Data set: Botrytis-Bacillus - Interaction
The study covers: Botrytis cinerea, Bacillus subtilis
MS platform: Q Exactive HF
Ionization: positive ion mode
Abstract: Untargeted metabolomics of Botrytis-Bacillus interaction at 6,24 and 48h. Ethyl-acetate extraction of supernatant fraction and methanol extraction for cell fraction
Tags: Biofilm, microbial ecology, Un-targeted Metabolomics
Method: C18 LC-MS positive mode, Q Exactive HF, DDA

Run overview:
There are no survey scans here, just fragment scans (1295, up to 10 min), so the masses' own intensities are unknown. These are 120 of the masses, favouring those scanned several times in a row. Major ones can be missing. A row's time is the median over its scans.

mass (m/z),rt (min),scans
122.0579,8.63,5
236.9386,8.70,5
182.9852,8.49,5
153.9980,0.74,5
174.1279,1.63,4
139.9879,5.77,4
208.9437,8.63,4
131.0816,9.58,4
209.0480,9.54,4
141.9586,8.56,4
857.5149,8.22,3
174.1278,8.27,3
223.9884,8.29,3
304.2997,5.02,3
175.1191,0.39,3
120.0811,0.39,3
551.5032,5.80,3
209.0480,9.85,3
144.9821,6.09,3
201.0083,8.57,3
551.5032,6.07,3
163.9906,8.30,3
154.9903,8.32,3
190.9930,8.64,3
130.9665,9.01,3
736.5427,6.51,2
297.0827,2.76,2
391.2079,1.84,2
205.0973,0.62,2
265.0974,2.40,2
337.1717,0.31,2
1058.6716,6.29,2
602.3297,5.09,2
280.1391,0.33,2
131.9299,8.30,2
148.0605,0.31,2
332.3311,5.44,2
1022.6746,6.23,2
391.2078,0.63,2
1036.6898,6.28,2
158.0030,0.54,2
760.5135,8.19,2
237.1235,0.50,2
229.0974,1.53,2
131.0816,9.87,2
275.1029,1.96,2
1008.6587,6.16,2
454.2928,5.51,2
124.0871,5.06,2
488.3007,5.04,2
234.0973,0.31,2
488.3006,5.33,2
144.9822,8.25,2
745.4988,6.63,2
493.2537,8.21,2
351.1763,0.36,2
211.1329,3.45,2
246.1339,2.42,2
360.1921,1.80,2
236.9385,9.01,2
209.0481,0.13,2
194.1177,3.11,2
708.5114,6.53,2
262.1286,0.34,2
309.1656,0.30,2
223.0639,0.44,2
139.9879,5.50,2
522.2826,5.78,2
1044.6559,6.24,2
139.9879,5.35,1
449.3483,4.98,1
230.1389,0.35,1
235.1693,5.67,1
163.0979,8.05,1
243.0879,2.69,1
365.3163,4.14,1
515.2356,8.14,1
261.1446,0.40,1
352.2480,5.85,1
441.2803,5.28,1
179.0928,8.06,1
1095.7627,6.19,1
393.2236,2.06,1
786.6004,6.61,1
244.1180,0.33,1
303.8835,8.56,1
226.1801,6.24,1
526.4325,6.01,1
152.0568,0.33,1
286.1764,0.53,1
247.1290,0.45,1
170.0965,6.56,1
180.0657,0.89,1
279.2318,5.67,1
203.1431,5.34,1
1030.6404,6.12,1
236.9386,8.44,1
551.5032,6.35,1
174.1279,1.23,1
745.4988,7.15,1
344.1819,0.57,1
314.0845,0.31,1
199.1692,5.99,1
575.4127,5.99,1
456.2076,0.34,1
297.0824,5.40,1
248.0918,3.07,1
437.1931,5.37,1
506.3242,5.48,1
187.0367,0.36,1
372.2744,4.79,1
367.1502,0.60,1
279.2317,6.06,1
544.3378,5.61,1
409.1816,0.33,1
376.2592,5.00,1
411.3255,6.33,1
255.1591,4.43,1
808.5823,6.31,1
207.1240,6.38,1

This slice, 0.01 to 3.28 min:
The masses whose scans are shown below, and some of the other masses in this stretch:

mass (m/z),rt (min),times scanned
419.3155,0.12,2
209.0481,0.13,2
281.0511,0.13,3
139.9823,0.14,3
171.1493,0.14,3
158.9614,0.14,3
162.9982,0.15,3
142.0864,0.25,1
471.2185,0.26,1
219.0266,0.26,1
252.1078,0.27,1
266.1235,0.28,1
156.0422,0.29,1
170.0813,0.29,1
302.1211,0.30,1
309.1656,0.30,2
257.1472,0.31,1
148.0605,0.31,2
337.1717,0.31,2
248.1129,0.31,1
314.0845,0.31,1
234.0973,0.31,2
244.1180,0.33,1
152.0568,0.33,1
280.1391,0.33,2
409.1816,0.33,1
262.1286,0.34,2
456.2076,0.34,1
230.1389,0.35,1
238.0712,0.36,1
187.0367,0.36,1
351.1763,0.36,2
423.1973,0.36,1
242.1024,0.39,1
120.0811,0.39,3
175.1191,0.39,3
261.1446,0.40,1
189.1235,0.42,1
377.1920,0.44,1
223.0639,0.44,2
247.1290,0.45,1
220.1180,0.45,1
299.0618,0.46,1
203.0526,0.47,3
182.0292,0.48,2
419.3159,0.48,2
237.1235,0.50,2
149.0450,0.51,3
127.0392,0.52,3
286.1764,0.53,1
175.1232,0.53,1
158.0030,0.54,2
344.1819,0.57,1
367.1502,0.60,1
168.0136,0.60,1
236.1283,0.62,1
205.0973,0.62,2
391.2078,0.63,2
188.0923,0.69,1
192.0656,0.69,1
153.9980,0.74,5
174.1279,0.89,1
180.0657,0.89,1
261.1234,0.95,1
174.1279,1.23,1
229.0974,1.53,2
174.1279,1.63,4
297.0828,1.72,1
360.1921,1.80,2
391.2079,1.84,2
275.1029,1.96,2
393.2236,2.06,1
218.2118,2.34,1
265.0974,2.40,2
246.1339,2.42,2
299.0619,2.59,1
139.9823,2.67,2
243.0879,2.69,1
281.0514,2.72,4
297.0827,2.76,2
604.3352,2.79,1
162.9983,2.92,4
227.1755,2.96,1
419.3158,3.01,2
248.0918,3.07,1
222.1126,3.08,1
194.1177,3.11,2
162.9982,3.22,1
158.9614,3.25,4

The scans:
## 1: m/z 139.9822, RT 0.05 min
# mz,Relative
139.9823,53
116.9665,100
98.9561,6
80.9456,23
Likely inorganic or metal-containing ion. (p = 0.80)

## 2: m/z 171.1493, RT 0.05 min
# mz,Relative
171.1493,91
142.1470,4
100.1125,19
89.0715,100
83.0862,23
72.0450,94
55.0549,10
Likely formula C9H18N2O ([M+H]+, ion C9H19N2O+). (p = 0.89).
Annotated peaks:
  55.0549: C4H7+
  72.0450: C3H6NO+ loss of C6H13N
  83.0862: C6H11+ loss of C3H8N2O
  89.0715: C3H9N2O+ loss of C6H10
  100.1125: C6H14N+ loss of C3H5NO
  171.1493: precursor
Structure candidates for C9H18N2O [M+H]+, most likely first:
  3-Cyclohexyl-1,1-dimethylurea, CN(C)C(=O)NC1CCCCC1 28%
  not listed 72%

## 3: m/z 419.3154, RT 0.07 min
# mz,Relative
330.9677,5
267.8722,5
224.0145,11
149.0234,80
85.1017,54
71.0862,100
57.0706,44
Likely formula C26H42O4 ([M+H]+, ion C26H43O4+). (p = 0.97). Class: Benzene and substituted derivatives.
Annotated peaks:
  57.0706: C4H9+
  71.0862: C5H11+
  85.1017: C6H13+
  149.0234: C8H5O3+

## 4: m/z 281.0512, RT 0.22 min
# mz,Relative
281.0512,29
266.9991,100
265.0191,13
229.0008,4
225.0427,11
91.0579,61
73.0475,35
Likely siloxane background ion. (p = 0.95)

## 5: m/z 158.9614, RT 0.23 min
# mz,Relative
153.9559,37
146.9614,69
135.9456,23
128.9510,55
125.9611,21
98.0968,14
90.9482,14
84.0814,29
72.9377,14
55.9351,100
Likely salt cluster ion. (p = 0.80)

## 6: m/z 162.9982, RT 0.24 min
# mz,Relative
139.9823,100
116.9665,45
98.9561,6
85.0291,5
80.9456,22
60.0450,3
Likely inorganic or metal-containing ion. (p = 0.80)

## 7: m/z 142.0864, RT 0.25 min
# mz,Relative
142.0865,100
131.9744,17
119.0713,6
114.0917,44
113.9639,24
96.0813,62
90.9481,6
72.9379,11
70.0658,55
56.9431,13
Composition C7H12NO2+; not identified further. (p = 0.98).
Annotated peaks:
  70.0658: C4H8N+ loss of C3H4O2
  96.0813: C6H10N+ loss of CH2O2
  114.0917: C6H12NO+ loss of CO
  142.0865: precursor

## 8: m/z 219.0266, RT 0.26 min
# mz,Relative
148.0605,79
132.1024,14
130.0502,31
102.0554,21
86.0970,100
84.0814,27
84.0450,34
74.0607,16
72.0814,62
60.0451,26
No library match. No formula scored well. Small ions: 130.0502 C5H8NO3+, 102.0554 C4H8NO2+, 84.0450 C4H6NO+, 74.0607 C3H8NO+. Possible markers: 84.0450 (glutamate or glutamine fragment).

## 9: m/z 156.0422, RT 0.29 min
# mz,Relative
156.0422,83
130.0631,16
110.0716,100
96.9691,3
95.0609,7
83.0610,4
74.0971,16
Ion formula probably C8H7NNaO+. This ion alone may not settle the call. Some main peaks are unassigned, so the spectrum may be mixed.

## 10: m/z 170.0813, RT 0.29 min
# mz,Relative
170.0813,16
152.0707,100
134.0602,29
Likely pyridoxine, Cc1ncc(CO)c(CO)c1O or a close isomer (C8H11NO3, [M+H]+). (p = 0.85). Class: Pyridines and derivatives.
Annotated peaks:
  134.0602: C8H8NO+ loss of 2 H2O
  152.0707: C8H10NO2+ loss of H2O
  170.0813: precursor
Structure candidates for C8H11NO3 [M+H]+, most likely first:
  pyridoxine, Cc1ncc(CO)c(CO)c1O 46%
  not listed 54%

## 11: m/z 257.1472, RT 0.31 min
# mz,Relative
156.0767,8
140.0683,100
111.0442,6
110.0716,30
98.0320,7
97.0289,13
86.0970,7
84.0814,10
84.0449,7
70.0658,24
Ion formula probably C10H22N2NaO4+. This ion alone may not settle the call. (p = 0.55).
Annotated peaks:
  70.0658: C4H8N+
  84.0449: C4H6NO+
  84.0814: C5H10N+
  86.0970: C5H12N+
  97.0289: C5H5O2+
  111.0442: C6H7O2+
  140.0683: C5H11NNaO2+

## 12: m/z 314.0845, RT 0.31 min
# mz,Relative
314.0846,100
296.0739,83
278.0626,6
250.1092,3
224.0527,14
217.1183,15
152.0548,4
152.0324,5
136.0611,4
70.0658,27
Likely formula C11H17NO8 ([M+Na]+, ion C11H17NNaO8+). (p = 0.88).
Annotated peaks:
  70.0658: C4H8N+
  136.0611: C4H10NO4+
  152.0324: C5H7NNaO3+
  152.0548: C4H10NO5+
  224.0527: C8H11NNaO5+ loss of C3H6O3
  296.0739: C11H15NNaO7+ loss of H2O
  314.0846: precursor
Structure candidates for C11H17NO8 [M+Na]+, most likely first:
  N-Fructosyl pyroglutamate, O=C(O)C1CCC(=O)N1CC1(O)OC(CO)C(O)C1O 16%
  O=C(O)C1CCC(=O)N1CC1(O)OCC(O)C(O)C1O 9%
  not listed 75%

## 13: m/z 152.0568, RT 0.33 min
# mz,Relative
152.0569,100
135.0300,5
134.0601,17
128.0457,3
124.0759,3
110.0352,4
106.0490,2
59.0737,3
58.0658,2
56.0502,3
Composition C5H6N5O+; not identified further.

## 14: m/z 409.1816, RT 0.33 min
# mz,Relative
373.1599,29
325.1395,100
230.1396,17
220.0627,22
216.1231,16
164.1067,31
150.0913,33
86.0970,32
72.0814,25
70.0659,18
Likely formula C16H28N2O10 ([M+H]+, ion C16H29N2O10+). (p = 0.87). Class: Carboxylic acids and derivatives.
Annotated peaks:
  70.0659: C4H8N+
  72.0814: C4H10N+
  86.0970: C5H12N+
  150.0913: C9H12NO+
  164.1067: C10H14NO+
  216.1231: C10H18NO4+
  220.0627: C14H8N2O+•
  230.1396: C11H20NO4+
  325.1395: C15H21N2O6+
Structure candidates for C16H28N2O10 [M+H]+, most likely first:
  N-(1-deoxyfructos-1-yl)-isoleucyl-aspartate, CCC(C)C(NCC1(O)OCC(O)C(O)C1O)C(=O)NC(CC(=O)O)C(=O)O 35%
  N-(1-deoxyfructos-1-yl)-valyl-glutamate, CC(C)C(NCC1(O)OCC(O)C(O)C1O)C(=O)NC(CCC(=O)O)C(=O)O 5%
  CC(C)CC(NCC(=O)C(O)C(O)C(O)CO)C(=O)NC(CC(=O)O)C(=O)O (in silico) 4%
  not listed 56%

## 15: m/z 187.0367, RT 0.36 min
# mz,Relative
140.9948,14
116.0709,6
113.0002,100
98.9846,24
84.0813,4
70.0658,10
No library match. No formula scored well. Neutral losses: C2H6O to 140.9948. Small ions: 70.0658 C4H8N+.

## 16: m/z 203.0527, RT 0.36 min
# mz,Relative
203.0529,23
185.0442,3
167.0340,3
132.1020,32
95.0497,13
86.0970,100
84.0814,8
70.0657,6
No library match. No formula scored well.

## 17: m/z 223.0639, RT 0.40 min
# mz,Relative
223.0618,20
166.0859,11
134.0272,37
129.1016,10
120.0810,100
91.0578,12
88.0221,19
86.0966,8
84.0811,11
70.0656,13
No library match. No formula scored well. Small ions: 120.0810 C8H10N+, 84.0811 C5H10N+, 70.0656 C4H8N+. Possible markers: 120.0810 (phenylalanine immonium).

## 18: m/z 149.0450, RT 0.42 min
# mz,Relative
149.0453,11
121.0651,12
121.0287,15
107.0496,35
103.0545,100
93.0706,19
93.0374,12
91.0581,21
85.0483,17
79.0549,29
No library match. No formula scored well. Small ions: 79.0549 C6H7+.

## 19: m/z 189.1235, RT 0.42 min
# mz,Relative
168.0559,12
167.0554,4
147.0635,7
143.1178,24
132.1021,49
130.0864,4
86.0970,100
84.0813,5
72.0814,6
Composition C8H17N2O3+; not identified further. (p = 1.00). Class: Carboxylic acids and derivatives.
Annotated peaks:
  72.0814: C4H10N+
  84.0813: C5H10N+
  86.0970: C5H12N+
  132.1021: C6H14NO2+ loss of C2H3NO
  143.1178: C7H15N2O+ loss of CH2O2

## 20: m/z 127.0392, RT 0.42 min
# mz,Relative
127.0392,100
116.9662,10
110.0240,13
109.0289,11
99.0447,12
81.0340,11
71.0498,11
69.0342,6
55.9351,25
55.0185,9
Composition C6H7O3+; not identified further. (p = 1.00). Class: Pyrans.
Annotated peaks:
  55.0185: C3H3O+ loss of C3H4O2
  69.0342: C4H5O+ loss of C2H2O2
  71.0498: C4H7O+ loss of C2O2
  81.0340: C5H5O+ loss of CH2O2
  99.0447: C5H7O2+ loss of CO
  109.0289: C6H5O2+ loss of H2O
  127.0392: precursor

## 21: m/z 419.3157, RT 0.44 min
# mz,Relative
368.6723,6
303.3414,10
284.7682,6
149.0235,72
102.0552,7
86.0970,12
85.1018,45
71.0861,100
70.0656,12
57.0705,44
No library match. No formula scored well. Small ions: 102.0552 C4H8NO2+, 86.0970 C5H12N+, 85.1018 C6H13+, 71.0861 C5H11+, 70.0656 C4H8N+, 57.0705 C4H9+.

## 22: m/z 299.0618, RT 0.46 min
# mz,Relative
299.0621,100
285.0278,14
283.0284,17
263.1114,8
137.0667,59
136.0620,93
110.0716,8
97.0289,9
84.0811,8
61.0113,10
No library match. No formula scored well. Small ions: 136.0620 C5H6N5+, 110.0716 C5H8N3+, 97.0289 C5H5O2+, 84.0811 C5H10N+. Possible markers: 136.0620 (protonated adenine).

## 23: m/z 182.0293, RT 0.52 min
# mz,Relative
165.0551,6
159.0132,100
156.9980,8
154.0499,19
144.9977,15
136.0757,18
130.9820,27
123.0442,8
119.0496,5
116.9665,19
Likely inorganic or metal-containing ion. A better scan would help confirm this. (p = 0.78)

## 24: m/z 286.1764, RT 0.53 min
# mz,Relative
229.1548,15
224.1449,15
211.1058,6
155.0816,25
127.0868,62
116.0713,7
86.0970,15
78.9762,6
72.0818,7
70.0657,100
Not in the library, but it fragments like diprotin A (CCC(C)C(N)C(=O)N1CCCC1C(=O)NC(C(=O)O)C(C)CC) offset by -56.0626 = -C4H8. Formula C13H23N3O4, [M+H]+. The link is tentative.
Annotated peaks:
  70.0657: C4H8N+
  72.0818: C4H10N+
  86.0970: C5H12N+
  116.0713: C5H10NO2+
  127.0868: C6H11N2O+
  155.0816: C7H11N2O2+
  229.1548: C11H21N2O3+ loss of C2H3NO

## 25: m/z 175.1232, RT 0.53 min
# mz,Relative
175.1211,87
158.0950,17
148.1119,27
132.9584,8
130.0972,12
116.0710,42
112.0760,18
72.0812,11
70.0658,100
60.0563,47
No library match. No formula scored well. Neutral losses: HCN to 148.1119. Small ions: 70.0658 C4H8N+. Possible markers: 70.0658 (proline immonium).

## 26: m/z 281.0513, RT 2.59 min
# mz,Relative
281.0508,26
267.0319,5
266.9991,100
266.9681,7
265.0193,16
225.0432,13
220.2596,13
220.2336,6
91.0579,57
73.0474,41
Likely siloxane background ion. (p = 0.95)

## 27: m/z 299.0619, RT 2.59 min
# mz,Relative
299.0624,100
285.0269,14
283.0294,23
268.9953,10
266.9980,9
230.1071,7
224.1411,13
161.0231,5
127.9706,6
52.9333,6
Ion formula probably C12H16N2O3PS+. A better scan would help confirm this.

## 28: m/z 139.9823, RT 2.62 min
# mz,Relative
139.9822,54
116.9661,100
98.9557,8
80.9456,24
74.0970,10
Likely inorganic or metal-containing ion. (p = 0.65)

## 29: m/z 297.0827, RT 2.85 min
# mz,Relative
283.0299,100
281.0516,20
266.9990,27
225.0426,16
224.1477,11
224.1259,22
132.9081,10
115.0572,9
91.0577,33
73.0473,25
Probably not a sample metabolite as such: iron adduct ion, FeC10H25O4S+. (p = 0.68)

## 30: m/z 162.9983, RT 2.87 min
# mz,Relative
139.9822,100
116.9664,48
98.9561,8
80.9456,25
Likely inorganic or metal-containing ion. (p = 0.80)

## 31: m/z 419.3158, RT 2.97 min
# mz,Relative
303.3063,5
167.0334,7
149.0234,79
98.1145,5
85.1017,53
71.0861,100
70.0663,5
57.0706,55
Likely formula C26H42O4 ([M+H]+, ion C26H43O4+). (p = 0.98). Class: Benzene and substituted derivatives.
Annotated peaks:
  57.0706: C4H9+
  71.0861: C5H11+
  85.1017: C6H13+
  149.0234: C8H5O3+
  167.0334: C8H7O4+
  303.3063: C22H39+

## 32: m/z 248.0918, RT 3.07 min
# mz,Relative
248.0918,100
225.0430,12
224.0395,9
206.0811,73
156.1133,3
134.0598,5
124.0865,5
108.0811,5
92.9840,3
Ion formula probably C13H14NO4+. (p = 0.51).
Annotated peaks:
  108.0811: C7H10N+
  134.0598: C8H8NO+
  206.0811: C11H12NO3+ loss of C2H2O
  248.0918: precursor

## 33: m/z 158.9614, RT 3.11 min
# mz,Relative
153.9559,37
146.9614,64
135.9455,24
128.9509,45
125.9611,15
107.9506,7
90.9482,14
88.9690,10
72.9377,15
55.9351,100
Likely salt cluster ion. (p = 0.80)

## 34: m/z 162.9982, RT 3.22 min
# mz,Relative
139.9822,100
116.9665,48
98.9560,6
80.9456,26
Likely inorganic or metal-containing ion. (p = 0.80)

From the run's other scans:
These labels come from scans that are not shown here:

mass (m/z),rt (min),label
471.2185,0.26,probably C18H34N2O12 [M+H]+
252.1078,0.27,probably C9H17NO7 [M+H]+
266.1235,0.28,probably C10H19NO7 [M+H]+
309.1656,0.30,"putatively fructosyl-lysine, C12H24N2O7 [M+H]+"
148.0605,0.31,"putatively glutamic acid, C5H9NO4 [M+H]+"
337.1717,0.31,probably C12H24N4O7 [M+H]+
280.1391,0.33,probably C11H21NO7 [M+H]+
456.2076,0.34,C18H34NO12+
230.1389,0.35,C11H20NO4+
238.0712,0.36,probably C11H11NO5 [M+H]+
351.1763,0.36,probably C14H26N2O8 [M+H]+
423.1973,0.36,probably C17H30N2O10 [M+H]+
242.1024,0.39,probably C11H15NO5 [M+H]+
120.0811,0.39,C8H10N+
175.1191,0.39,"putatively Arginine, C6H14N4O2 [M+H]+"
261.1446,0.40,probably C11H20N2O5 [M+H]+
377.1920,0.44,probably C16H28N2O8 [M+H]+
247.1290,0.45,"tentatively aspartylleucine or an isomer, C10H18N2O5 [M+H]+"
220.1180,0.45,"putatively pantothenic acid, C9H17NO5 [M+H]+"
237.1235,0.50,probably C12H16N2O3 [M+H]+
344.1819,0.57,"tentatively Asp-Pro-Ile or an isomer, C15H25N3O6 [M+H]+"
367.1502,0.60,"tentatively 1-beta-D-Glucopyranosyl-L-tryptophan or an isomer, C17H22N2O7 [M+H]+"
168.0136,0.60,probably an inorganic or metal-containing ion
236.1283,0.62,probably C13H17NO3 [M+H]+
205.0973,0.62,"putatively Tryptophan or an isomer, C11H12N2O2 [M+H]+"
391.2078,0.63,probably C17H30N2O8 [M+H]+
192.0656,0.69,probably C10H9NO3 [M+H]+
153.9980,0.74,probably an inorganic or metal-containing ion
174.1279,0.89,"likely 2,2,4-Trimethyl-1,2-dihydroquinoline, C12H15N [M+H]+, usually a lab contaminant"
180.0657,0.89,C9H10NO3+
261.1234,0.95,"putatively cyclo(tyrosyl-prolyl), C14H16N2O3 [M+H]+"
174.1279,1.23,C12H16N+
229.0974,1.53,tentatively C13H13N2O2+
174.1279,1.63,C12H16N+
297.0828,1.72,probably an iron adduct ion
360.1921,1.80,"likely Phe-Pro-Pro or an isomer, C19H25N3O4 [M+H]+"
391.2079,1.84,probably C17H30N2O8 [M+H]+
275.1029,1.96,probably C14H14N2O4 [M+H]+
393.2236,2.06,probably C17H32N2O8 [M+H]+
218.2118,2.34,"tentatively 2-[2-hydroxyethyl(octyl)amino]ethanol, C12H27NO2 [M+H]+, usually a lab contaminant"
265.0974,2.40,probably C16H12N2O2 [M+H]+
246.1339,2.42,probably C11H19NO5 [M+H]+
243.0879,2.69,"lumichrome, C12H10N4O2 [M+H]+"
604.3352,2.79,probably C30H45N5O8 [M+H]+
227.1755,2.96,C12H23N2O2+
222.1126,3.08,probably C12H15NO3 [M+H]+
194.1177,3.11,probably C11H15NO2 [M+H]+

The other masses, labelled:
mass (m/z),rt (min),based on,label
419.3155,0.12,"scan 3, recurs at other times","probably C26H42O4 [M+H]+ (perhaps background, or a peak's tail)"
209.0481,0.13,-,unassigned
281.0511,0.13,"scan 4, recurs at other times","probably a siloxane background ion (perhaps background, or a peak's tail)"
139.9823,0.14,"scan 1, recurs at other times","probably an inorganic or metal-containing ion (perhaps background, or a peak's tail)"
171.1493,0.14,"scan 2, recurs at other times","probably C9H18N2O [M+H]+ (perhaps background, or a peak's tail)"
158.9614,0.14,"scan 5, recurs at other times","probably a salt cluster ion (perhaps background, or a peak's tail)"
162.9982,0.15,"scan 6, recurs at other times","probably an inorganic or metal-containing ion (perhaps background, or a peak's tail)"
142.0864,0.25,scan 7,C7H12NO2+
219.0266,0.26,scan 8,unassigned
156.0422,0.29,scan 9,tentatively C8H7NNaO+ (the spectrum may be mixed)
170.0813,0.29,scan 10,"likely pyridoxine or an isomer, C8H11NO3 [M+H]+"
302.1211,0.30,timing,probably [M+Na]+ of the molecule that gives 280.1391 (C11H21NO7)
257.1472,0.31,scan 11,tentatively C10H22N2NaO4+
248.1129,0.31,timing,probably [M+H-H2O]+ of the molecule that gives 266.1235 (C10H19NO7)
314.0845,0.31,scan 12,probably C11H17NO8 [M+Na]+
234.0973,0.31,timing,probably [M+H-H2O]+ of the molecule that gives 252.1078 (C9H17NO7)
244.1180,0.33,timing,probably [M+H-2H2O]+ of the molecule that gives 280.1391 (C11H21NO7)
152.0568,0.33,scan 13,probably C5H6N5O+
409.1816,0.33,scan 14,probably C16H28N2O10 [M+H]+
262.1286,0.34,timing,probably [M+H-H2O]+ of the molecule that gives 280.1391 (C11H21NO7)
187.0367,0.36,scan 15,unassigned
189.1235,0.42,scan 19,C8H17N2O3+
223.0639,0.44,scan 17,unassigned
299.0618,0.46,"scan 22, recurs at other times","unassigned (perhaps background, or a peak's tail)"
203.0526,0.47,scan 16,unassigned
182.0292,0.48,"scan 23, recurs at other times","probably an inorganic or metal-containing ion (perhaps background, or a peak's tail)"
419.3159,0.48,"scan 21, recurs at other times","unassigned (perhaps background, or a peak's tail)"
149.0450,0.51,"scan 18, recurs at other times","unassigned (perhaps background, or a peak's tail)"
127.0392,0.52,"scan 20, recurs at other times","C6H7O3+ (perhaps background, or a peak's tail)"
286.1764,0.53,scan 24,probably C13H23N3O4 [M+H]+
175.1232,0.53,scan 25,unassigned
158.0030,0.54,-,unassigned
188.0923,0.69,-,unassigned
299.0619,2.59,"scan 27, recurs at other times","tentatively C12H16N2O3PS+ (perhaps background, or a peak's tail)"
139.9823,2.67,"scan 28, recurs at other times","probably an inorganic or metal-containing ion (perhaps background, or a peak's tail)"
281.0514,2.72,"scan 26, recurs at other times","probably a siloxane background ion (perhaps background, or a peak's tail)"
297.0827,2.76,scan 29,probably an iron adduct ion
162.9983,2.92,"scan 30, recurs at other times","probably an inorganic or metal-containing ion (perhaps background, or a peak's tail)"
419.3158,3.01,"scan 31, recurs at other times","probably C26H42O4 [M+H]+ (perhaps background, or a peak's tail)"
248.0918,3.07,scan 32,tentatively C13H14NO4+
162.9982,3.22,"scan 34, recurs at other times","probably an inorganic or metal-containing ion (perhaps background, or a peak's tail)"
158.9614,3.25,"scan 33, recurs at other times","probably a salt cluster ion (perhaps background, or a peak's tail)"

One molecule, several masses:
- At 0.27 min, 2 masses probably come from one molecule, C9H17NO7: 252.1078 [M+H]+ and 234.0973 [M+H-H2O]+.
- At 0.28 min, 2 masses probably come from one molecule, C10H19NO7: 266.1235 [M+H]+ and 248.1129 [M+H-H2O]+.
- At 0.33 min, 4 masses probably come from one molecule, C11H21NO7: 280.1391 [M+H]+, 302.1211 [M+Na]+, 262.1286 [M+H-H2O]+ and 244.1180 [M+H-2H2O]+.